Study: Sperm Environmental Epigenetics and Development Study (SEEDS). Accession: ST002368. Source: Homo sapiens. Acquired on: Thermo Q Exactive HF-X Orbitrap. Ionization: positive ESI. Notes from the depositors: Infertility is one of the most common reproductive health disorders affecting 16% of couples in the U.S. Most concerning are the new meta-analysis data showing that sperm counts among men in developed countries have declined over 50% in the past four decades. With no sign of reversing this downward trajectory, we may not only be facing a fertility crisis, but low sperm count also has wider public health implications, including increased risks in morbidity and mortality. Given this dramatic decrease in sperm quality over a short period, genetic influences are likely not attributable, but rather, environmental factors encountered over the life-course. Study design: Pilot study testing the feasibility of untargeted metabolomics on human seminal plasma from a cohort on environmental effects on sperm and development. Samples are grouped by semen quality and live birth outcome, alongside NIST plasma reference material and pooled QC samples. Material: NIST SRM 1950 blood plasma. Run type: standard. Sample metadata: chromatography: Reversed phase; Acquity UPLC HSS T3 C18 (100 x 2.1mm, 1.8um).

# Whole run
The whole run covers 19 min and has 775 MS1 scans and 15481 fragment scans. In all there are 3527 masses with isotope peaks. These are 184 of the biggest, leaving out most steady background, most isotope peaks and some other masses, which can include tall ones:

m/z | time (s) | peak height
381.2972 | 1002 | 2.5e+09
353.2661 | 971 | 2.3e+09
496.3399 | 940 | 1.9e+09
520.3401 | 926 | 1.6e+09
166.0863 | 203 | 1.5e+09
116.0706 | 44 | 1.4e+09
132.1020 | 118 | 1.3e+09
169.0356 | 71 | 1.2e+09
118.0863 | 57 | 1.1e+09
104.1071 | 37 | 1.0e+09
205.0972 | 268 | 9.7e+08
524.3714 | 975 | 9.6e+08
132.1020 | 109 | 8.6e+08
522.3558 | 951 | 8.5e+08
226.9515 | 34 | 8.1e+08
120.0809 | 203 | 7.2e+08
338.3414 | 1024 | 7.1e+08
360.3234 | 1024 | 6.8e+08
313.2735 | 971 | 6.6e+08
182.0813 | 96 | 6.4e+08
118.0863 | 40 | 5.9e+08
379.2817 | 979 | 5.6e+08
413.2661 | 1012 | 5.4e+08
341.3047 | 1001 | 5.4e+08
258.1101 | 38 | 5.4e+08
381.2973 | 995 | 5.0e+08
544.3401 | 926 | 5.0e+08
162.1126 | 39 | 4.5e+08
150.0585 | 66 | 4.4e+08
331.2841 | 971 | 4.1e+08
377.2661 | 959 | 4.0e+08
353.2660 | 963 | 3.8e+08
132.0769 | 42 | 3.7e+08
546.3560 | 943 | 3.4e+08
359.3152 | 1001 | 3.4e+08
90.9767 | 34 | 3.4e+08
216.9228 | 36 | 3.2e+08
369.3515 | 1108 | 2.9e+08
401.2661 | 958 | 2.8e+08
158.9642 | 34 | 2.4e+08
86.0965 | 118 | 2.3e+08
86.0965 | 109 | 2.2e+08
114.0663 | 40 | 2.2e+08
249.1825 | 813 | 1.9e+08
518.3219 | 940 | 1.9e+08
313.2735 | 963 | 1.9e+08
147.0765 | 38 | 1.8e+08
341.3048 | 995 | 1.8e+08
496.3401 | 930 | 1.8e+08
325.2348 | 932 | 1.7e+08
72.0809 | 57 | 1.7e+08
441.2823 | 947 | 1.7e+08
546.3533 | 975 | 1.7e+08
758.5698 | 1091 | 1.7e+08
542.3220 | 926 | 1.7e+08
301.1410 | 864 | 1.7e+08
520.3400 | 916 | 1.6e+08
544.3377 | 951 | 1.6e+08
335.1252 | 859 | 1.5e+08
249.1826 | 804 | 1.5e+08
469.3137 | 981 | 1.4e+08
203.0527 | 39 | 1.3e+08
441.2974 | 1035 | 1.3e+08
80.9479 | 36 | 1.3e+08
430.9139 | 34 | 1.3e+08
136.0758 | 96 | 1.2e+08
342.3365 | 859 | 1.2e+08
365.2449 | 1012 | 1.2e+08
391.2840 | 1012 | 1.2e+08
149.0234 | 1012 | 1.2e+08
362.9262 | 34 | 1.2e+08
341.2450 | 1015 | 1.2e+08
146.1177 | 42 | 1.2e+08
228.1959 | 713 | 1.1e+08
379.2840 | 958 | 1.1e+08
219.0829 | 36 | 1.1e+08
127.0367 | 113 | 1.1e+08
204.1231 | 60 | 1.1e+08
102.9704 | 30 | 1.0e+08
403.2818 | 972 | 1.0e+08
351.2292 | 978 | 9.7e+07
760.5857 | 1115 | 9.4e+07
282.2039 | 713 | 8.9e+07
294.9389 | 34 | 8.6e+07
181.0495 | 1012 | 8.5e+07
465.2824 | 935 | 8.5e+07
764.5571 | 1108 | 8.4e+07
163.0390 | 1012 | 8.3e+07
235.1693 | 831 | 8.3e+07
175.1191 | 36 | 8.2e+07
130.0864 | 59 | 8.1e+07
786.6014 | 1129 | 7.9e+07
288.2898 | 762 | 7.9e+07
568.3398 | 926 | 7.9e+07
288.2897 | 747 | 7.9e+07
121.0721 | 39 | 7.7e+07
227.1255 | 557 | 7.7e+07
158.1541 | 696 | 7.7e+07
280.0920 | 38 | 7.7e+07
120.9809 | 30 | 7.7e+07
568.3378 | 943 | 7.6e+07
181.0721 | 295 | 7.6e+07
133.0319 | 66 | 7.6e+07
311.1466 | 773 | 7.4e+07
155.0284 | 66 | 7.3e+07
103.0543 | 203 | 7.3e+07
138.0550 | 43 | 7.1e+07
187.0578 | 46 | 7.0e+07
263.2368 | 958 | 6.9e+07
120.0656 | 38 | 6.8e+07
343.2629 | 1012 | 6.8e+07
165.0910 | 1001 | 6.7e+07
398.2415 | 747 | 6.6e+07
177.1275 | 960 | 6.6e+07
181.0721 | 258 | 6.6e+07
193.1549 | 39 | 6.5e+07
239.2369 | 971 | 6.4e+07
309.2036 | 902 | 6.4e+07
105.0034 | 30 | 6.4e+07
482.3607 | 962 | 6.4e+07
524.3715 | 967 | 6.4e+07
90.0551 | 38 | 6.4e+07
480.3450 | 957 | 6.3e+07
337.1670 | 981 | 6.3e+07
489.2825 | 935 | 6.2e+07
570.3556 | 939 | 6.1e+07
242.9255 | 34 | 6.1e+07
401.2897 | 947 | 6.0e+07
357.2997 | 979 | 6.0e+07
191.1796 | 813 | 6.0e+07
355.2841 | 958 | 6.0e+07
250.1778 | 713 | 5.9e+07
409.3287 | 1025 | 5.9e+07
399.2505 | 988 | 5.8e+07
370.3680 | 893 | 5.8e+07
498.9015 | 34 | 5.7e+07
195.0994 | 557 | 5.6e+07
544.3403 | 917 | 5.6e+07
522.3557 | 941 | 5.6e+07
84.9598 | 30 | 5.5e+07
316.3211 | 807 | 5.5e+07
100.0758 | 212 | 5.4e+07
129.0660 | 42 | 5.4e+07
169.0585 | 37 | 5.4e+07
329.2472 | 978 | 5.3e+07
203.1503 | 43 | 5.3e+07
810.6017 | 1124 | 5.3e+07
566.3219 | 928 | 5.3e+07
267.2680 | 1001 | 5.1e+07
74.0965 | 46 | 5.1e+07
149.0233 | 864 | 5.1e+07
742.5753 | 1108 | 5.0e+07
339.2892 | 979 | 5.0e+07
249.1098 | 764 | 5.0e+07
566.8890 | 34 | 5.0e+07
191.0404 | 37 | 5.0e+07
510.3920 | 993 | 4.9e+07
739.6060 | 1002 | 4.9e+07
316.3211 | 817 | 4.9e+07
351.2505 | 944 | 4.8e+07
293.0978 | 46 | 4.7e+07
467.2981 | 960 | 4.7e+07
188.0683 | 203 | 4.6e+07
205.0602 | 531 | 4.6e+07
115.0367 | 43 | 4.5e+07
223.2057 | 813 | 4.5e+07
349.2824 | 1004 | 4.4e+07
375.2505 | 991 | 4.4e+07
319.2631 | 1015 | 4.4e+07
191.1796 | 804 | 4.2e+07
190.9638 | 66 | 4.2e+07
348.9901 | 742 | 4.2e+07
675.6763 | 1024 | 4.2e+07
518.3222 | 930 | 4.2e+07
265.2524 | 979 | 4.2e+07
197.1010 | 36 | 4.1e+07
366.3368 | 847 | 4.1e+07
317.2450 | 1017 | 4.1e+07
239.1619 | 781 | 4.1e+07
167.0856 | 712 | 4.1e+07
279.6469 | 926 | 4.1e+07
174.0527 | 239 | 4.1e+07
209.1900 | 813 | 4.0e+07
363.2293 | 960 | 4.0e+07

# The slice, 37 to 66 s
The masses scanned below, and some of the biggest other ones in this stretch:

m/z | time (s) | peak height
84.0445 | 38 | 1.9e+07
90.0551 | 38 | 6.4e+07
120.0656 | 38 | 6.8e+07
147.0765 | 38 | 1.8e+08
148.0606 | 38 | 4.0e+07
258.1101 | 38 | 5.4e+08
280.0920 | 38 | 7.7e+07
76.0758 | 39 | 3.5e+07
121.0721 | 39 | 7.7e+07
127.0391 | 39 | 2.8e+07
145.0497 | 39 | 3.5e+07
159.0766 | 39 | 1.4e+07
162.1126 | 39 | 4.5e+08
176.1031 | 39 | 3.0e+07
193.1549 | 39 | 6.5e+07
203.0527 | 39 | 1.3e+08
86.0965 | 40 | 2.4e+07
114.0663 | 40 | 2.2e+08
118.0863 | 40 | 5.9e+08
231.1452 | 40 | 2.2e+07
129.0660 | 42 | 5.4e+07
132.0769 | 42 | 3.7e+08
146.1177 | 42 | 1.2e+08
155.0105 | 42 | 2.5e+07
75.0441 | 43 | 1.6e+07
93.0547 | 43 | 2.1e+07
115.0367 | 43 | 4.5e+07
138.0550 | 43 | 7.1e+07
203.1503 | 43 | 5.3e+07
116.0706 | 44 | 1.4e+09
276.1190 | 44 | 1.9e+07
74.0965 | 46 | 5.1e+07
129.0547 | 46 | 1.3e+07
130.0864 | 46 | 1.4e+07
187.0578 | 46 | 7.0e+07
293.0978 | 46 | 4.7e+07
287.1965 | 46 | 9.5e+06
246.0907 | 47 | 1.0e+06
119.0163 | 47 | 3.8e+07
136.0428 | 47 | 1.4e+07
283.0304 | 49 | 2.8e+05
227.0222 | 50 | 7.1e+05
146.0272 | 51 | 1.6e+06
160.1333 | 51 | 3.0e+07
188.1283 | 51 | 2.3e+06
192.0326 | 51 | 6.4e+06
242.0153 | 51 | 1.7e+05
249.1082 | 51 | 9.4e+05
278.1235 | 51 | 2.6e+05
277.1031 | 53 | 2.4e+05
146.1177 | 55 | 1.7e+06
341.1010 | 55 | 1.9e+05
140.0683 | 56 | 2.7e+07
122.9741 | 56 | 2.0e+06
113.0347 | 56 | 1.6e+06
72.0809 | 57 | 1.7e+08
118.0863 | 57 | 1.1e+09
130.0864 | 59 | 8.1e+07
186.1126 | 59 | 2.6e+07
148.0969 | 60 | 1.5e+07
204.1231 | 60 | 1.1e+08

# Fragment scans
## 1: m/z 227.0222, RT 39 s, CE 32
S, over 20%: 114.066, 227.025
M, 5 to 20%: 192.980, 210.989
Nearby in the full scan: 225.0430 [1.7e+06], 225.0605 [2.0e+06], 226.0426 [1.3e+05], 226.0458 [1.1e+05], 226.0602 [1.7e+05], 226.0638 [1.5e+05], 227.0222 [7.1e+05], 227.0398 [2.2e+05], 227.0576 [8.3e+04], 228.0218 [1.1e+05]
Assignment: Likely inorganic or metal-containing ion. This scan alone may not settle the call. Estimated probability 0.78.

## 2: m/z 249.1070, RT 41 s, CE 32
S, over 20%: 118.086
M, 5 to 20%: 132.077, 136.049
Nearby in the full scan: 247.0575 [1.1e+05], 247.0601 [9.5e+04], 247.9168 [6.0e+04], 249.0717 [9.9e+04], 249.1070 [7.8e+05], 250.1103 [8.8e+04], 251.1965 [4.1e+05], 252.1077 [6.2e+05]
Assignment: Tentatively Creatinine, CN1CC(=O)NC1=N (C4H7N3O, [2M+Na]+). Another ion of the same compound would help confirm this. Estimated probability 0.54.

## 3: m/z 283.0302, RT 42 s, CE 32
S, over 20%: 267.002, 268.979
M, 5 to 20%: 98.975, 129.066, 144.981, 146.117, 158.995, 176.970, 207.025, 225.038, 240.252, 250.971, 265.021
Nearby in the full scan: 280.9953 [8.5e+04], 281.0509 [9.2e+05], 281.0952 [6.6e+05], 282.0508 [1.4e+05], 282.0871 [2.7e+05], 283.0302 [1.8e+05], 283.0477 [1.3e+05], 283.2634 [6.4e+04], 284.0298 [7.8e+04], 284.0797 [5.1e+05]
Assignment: Ion formula probably C7H13KN2NaO6+. Another ion of the same compound would help confirm this. Some main peaks are unassigned, so the spectrum may be mixed. The spectrum may be mixed.

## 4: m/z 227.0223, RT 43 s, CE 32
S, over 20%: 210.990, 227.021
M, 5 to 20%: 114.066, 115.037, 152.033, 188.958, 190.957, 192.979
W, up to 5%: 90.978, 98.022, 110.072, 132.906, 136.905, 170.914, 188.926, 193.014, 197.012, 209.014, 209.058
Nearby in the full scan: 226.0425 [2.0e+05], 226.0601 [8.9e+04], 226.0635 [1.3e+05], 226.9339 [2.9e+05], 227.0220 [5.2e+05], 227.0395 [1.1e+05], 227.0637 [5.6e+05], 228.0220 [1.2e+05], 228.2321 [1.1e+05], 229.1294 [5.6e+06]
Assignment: Likely inorganic or metal-containing ion. This scan alone may not settle the call. Estimated probability 0.78. The spectrum may be mixed.

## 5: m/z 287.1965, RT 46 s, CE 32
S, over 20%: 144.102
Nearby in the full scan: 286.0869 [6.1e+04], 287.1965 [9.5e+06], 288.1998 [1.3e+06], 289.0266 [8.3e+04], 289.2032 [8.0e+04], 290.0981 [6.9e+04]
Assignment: Composition C14H27N2O4+; not identified further. This scan alone may not settle the call. Estimated probability 0.90.

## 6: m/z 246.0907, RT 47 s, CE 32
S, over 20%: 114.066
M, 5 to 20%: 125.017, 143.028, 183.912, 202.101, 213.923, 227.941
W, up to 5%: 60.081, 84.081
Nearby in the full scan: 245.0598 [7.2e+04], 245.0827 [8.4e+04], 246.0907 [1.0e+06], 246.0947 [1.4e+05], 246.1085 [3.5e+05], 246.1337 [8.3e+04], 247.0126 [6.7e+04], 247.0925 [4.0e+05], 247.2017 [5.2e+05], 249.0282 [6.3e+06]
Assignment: Mass differences fit CO2 to 202.101. Small ions: 114.066 C4H8N3O+. No confident formula. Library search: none.

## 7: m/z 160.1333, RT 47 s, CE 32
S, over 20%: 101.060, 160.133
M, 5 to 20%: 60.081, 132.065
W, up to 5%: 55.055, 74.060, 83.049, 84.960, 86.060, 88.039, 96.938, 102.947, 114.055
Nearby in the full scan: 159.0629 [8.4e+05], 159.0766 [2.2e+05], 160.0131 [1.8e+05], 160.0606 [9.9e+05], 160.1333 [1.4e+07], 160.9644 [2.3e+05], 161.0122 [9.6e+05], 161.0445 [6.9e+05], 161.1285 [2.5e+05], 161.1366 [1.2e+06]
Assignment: Composition C8H18NO2+; not identified further. Estimated probability 1.00.

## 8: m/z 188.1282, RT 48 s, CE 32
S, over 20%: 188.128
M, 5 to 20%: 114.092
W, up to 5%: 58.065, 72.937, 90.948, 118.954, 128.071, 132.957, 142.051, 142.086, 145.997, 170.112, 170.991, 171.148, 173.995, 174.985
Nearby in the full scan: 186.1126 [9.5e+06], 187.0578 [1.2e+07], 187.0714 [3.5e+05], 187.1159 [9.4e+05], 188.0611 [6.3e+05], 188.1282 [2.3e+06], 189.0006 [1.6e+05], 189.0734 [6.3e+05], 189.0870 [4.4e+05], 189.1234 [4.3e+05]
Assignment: Fragment formulas: 142.086 C7H12NO2+, 128.071 C6H10NO2+, 114.092 C6H12NO+, 58.065 C3H8N+. Composition C9H18NO3+; not identified further. Estimated probability 0.97.

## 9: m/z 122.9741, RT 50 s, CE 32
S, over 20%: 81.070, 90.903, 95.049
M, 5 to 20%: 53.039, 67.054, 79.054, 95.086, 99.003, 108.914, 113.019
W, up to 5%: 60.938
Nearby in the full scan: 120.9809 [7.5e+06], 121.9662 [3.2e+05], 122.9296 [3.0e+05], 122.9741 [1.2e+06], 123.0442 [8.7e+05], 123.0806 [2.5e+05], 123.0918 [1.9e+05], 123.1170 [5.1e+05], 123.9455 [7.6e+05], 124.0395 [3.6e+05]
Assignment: No confident formula. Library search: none. The spectrum may be mixed.

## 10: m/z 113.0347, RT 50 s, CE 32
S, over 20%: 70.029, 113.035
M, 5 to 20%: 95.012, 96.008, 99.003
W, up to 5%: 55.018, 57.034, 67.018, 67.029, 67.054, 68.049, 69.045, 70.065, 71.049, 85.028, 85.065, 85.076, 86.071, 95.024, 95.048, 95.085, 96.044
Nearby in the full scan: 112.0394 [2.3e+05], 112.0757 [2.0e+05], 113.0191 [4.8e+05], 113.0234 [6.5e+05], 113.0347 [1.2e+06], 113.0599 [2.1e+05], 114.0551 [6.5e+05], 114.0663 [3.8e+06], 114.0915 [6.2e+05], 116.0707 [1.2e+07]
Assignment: Mass differences fit NH3 to 96.008, HNCO to 70.029. Assigned product ions: 96.008 C4H2NO2+, 95.024 C4H3N2O+, 70.029 C3H4NO+, 57.034 C3H5O+. Tentatively Uracil, O=c1cc[nH]c(=O)[nH]1 (C4H4N2O2, [M+H]+). Estimated probability 0.67. The spectrum may be mixed.
Possible structures for C4H4N2O2 [M+H]+ (probability):
Uracil, O=c1cc[nH]c(=O)[nH]1 (67%)
none of these (33%)

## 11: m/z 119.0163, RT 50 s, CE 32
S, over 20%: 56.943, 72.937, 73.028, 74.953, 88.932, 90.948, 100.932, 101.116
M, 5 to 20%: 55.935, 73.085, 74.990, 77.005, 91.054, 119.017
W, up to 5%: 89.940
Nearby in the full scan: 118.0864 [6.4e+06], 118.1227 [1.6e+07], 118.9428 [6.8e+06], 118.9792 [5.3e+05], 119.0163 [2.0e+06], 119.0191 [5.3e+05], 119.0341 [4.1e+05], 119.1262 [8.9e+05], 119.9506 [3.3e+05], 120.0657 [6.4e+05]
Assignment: Composition C4H7O2S+; not identified further. Another ion of the same compound would help confirm this. Some main peaks are unassigned, so the spectrum may be mixed. The spectrum may be mixed.

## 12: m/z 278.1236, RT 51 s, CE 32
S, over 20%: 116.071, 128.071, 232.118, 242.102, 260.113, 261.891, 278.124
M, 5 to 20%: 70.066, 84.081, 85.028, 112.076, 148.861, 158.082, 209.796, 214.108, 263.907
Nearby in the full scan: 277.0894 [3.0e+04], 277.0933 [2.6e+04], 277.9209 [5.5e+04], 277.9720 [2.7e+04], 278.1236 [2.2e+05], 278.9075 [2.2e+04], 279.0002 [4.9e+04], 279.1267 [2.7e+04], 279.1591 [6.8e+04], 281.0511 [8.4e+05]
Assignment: Fragments: 260.113 C11H18NO6+, 242.102 C11H16NO5+, 116.071 C5H10NO2+. C11H20NO7+; most likely C11H19NO7 as [M+H]+. No structure assigned. Estimated probability 0.96. Likely class: Carboxylic acids and derivatives.
Possible structures for C11H19NO7 [M+H]+ (probability):
N-(1-Deoxy-1-fructosyl)proline, O=C(O)C1CCCN1CC1(O)OC(CO)C(O)C1O (27%)
O=C(O)C1CCCN1CC1(O)OCC(O)C(O)C1O (16%)
O=C(OCC1OC(O)C(O)C(O)C1O)C1CCCN1 (4%)
O=CC(O)C(O)C(O)C(O)CN1CCCC1C(=O)O (in silico) (4%)
none of these (49%)

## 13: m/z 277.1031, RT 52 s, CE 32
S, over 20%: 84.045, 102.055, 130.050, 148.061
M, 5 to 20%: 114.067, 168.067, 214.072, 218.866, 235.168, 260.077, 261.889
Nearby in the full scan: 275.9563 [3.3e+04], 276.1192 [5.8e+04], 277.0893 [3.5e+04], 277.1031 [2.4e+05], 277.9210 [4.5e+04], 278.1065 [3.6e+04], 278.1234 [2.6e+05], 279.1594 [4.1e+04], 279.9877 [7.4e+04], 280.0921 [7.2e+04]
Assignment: Mass differences fit NH3 to 260.077, C5H7NO3 to 148.061. Assigned product ions: 260.077 C10H14NO7+, 214.072 C9H12NO5+, 148.061 C5H10NO4+, 130.050 C5H8NO3+, 102.055 C4H8NO2+, 84.045 C4H6NO+. Likely .gamma.-Glutamyl-L-glutamic Acid, NC(CCC(=O)NC(CCC(=O)O)C(=O)O)C(=O)O (C10H16N2O7, [M+H]+). Estimated probability 0.82. Likely class: Carboxylic acids and derivatives.
Possible structures for C10H16N2O7 [M+H]+ (probability):
.gamma.-Glutamyl-L-glutamic Acid, NC(CCC(=O)NC(CCC(=O)O)C(=O)O)C(=O)O (82%)
Glu-glu, NC(CCC(=O)O)C(=O)NC(CCC(=O)O)C(=O)O (5%)
none of these (13%)

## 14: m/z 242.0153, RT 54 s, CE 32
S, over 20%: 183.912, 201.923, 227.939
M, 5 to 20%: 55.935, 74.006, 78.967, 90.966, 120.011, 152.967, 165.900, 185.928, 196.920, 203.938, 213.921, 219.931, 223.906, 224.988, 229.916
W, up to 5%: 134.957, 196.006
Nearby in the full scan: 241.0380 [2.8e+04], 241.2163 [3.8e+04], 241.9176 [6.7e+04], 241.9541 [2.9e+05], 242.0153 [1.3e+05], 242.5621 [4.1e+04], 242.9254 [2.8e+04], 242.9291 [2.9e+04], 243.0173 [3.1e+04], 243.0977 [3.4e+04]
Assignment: Likely inorganic or metal-containing ion. Estimated probability 0.80. The spectrum may be mixed.

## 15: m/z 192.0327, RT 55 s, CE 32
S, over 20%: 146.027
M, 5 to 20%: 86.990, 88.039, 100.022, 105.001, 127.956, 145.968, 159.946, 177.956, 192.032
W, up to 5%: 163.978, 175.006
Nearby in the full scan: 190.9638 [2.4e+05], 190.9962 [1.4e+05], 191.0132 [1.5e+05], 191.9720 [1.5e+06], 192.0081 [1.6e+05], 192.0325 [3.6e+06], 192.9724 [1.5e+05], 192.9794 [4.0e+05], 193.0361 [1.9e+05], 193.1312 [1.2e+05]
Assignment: C6H10NO4S+; most likely C6H9NO4S as [M+H]+. No structure assigned. Estimated probability 0.95. Likely class: Carboxylic acids and derivatives.
Possible structures for C6H9NO4S [M+H]+ (probability):
2-methyl-1,3-thiazolidine-2,4-dicarboxylic acid, CC1(C(=O)O)NC(C(=O)O)CS1 (50%)
2-(carboxymethyl)-1,3-thiazolidine-4-carboxylic acid, O=C(O)CC1NC(C(=O)O)CS1 (8%)
2-methyl-1,3-thiazolidine-2,5-dicarboxylic acid, CC1(C(=O)O)NCC(C(=O)O)S1 (5%)
thiomorpholine-3,5-dicarboxylic acid, O=C(O)C1CSCC(C(=O)O)N1 (4%)
none of these (33%)

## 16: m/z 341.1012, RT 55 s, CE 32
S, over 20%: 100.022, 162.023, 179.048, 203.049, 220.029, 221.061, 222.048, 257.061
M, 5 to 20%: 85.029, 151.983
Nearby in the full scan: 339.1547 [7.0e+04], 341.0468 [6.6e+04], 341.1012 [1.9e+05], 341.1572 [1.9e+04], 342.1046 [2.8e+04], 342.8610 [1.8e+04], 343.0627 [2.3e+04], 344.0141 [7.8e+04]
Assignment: Mass differences fit C6H10O5 to 179.048. C11H21N2O8S+; most likely C11H20N2O8S as [M+H]+. No structure assigned. Estimated probability 0.72.

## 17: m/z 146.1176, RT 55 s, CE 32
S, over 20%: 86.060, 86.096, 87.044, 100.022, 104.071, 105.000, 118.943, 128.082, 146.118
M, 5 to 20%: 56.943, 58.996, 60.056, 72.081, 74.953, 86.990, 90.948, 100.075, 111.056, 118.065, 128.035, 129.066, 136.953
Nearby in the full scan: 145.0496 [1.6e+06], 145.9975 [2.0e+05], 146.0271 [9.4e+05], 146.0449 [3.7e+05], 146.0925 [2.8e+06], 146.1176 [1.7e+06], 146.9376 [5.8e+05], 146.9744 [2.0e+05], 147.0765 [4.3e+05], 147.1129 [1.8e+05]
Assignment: Peaks explained: 104.071 C4H10NO2+, 100.075 C5H10NO+, 87.044 C4H7O2+, 86.096 C5H12N+, 86.060 C4H8NO+, 72.081 C4H10N+. Composition C7H16NO2+; not identified further. Estimated probability 0.92.

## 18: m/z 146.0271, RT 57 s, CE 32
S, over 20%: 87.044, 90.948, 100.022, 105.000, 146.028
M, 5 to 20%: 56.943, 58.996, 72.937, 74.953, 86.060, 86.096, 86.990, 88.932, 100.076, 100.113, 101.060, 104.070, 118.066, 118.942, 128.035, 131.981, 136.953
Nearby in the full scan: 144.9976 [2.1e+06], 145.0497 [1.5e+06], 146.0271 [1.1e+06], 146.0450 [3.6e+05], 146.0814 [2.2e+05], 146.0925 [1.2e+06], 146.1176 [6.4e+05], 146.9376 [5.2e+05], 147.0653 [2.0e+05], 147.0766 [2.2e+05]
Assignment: Fragment formulas: 105.000 C3H5O2S+, 100.022 C4H6NS+, 87.044 C4H7O2+, 86.990 C3H3OS+. Composition C5H8NO2S+; not identified further. Estimated probability 0.98. Likely class: Carboxylic acids and derivatives. Possibly formed in the source.

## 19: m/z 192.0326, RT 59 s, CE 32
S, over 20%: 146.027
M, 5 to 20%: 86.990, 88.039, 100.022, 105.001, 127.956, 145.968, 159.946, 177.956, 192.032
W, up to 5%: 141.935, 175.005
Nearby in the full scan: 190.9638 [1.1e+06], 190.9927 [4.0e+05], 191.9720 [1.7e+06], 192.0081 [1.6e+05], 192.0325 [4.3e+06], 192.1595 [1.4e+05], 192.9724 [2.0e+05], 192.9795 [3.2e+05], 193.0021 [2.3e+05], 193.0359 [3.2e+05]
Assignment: Fragments: 146.027 C5H8NO2S+, 100.022 C4H6NS+. C6H10NO4S+; most likely C6H9NO4S as [M+H]+. No structure assigned. Estimated probability 0.95. Likely class: Carboxylic acids and derivatives.
Possible structures for C6H9NO4S [M+H]+ (probability):
2-methyl-1,3-thiazolidine-2,4-dicarboxylic acid, CC1(C(=O)O)NC(C(=O)O)CS1 (50%)
2-(carboxymethyl)-1,3-thiazolidine-4-carboxylic acid, O=C(O)CC1NC(C(=O)O)CS1 (8%)
2-methyl-1,3-thiazolidine-2,5-dicarboxylic acid, CC1(C(=O)O)NCC(C(=O)O)S1 (5%)
thiomorpholine-3,5-dicarboxylic acid, O=C(O)C1CSCC(C(=O)O)N1 (4%)
none of these (33%)

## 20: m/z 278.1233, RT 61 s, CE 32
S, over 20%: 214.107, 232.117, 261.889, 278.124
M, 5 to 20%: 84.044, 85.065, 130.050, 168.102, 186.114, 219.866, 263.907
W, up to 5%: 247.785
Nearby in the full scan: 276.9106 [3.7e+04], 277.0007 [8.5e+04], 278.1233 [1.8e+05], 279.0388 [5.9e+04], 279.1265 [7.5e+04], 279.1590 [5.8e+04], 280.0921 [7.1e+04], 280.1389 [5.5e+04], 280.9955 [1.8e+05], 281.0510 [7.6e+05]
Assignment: Mass differences fit CH2O2 to 232.117, CH2O2 + H2O to 214.107. Small ions: 168.102 C9H14NO2+, 130.050 C5H8NO3+, 85.065 C5H9O+, 84.044 C4H6NO+. No confident formula. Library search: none.

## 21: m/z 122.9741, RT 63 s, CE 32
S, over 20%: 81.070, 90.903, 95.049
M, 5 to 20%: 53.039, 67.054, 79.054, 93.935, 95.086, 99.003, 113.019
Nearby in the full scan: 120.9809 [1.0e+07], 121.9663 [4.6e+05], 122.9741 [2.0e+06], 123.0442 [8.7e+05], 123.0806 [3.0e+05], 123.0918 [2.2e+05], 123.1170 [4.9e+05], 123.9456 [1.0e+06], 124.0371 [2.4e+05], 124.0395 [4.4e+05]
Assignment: No confident formula. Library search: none. The spectrum may be mixed.

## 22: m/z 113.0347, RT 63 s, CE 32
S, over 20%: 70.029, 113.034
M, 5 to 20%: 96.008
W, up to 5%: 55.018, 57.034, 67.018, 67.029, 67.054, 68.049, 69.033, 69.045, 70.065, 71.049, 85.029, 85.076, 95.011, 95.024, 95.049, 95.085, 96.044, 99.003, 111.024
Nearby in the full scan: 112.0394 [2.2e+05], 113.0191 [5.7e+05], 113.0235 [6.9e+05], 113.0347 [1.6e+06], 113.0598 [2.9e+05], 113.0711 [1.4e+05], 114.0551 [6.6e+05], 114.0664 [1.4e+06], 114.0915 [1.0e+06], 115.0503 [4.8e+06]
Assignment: Assigned product ions: 96.008 C4H2NO2+, 95.024 C4H3N2O+, 70.029 C3H4NO+. [M+H]+ of C4H4N2O2. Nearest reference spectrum Uracil, O=c1cc[nH]c(=O)[nH]1; the fit is partial, so an isomer is as likely. (Organoheterocyclic compounds / Diazines)

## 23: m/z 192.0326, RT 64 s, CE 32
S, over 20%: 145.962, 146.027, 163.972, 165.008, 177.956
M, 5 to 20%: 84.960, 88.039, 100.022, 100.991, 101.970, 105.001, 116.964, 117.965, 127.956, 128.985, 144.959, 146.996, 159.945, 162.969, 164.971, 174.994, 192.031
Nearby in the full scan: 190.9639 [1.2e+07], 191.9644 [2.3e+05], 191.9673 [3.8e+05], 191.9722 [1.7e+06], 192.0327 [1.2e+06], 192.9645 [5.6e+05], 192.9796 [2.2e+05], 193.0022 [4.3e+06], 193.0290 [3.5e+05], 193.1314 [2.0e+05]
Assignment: Mass differences fit CH2O2 to 146.027. Peaks explained: 146.027 C5H8NO2S+, 116.964 C3HO3S+, 100.022 C4H6NS+, 88.039 C3H6NO2+. C6H10NO4S+; most likely C6H9NO4S as [M+H]+. No structure assigned. Some main peaks are unassigned, so the spectrum may be mixed. The spectrum may be mixed.

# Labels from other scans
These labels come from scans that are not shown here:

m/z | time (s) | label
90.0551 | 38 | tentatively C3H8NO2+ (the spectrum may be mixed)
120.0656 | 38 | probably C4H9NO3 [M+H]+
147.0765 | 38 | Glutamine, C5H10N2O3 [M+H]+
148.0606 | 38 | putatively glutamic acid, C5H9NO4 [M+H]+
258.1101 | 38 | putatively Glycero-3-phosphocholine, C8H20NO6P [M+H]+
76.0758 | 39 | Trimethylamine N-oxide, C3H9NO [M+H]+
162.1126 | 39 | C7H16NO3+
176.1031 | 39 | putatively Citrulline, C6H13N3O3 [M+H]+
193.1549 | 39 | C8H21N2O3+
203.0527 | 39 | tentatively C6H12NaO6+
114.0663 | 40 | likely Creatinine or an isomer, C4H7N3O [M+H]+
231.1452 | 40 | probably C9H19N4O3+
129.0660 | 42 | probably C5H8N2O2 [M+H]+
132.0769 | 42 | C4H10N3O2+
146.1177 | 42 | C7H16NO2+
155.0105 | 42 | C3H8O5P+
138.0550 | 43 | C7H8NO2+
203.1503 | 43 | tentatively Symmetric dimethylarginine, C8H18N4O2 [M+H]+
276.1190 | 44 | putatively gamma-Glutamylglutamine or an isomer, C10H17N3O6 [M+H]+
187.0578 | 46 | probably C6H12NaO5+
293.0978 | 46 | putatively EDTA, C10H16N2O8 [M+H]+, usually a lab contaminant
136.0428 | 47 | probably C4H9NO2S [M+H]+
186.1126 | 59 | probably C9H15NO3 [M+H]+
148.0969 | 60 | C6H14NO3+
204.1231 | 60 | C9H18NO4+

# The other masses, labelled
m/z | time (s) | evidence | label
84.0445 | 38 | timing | probably [M+H-2H2O]+ of the molecule that gives 120.0656 (C4H9NO3)
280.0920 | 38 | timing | probably [M+Na]+ of the molecule that gives 258.1101 (putatively Glycero-3-phosphocholine)
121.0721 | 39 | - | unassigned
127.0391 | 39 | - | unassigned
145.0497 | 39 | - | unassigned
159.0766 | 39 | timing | probably [M+H-NH3]+ of the molecule that gives 176.1031 (putatively Citrulline)
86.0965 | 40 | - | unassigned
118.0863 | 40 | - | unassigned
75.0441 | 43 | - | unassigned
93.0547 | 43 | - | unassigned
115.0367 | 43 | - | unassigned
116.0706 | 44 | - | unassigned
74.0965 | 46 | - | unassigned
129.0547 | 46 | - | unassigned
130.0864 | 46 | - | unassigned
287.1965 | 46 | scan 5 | probably C14H27N2O4+
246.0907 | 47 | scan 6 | unassigned
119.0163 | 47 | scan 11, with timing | probably [M+H-NH3]+ of the molecule that gives 136.0428 (C4H9NO2S)
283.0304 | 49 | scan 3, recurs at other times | tentatively C7H13KN2NaO6+ (the spectrum may be mixed) (perhaps background, or a peak's tail)
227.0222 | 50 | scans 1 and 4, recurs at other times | probably an inorganic or metal-containing ion (perhaps background, or a peak's tail)
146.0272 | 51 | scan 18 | C5H8NO2S+
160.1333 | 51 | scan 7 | C8H18NO2+
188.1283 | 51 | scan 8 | C9H18NO3+
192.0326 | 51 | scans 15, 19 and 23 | probably C6H9NO4S [M+H]+
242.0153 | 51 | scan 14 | probably an inorganic or metal-containing ion
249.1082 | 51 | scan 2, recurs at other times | tentatively Creatinine, C4H7N3O [2M+Na]+ (perhaps background, or a peak's tail)
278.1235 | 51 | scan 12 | probably C11H19NO7 [M+H]+
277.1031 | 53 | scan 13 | likely .gamma.-Glutamyl-L-glutamic Acid, C10H16N2O7 [M+H]+
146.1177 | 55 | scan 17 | C7H16NO2+
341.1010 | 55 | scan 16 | probably C11H20N2O8S [M+H]+
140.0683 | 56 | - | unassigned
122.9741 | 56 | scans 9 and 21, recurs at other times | unassigned (perhaps background, or a peak's tail)
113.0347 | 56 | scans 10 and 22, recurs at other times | tentatively Uracil, C4H4N2O2 [M+H]+ (the spectrum may be mixed) (perhaps background, or a peak's tail)
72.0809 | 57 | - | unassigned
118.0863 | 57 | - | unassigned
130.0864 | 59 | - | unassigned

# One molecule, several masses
- At 38 s, 2 masses probably come from one molecule, putatively Glycero-3-phosphocholine (C8H20NO6P): 258.1101 [M+H]+ and 280.0920 [M+Na]+.
- At 38 s, 2 masses probably come from one molecule, C4H9NO3: 120.0656 [M+H]+ and 84.0445 [M+H-2H2O]+.
- At 39 s, 2 masses probably come from one molecule, putatively Citrulline (C6H13N3O3): 176.1031 [M+H]+ and 159.0766 [M+H-NH3]+.
- At 47 s, 2 masses probably come from one molecule, C4H9NO2S: 136.0428 [M+H]+ and 119.0163 [M+H-NH3]+.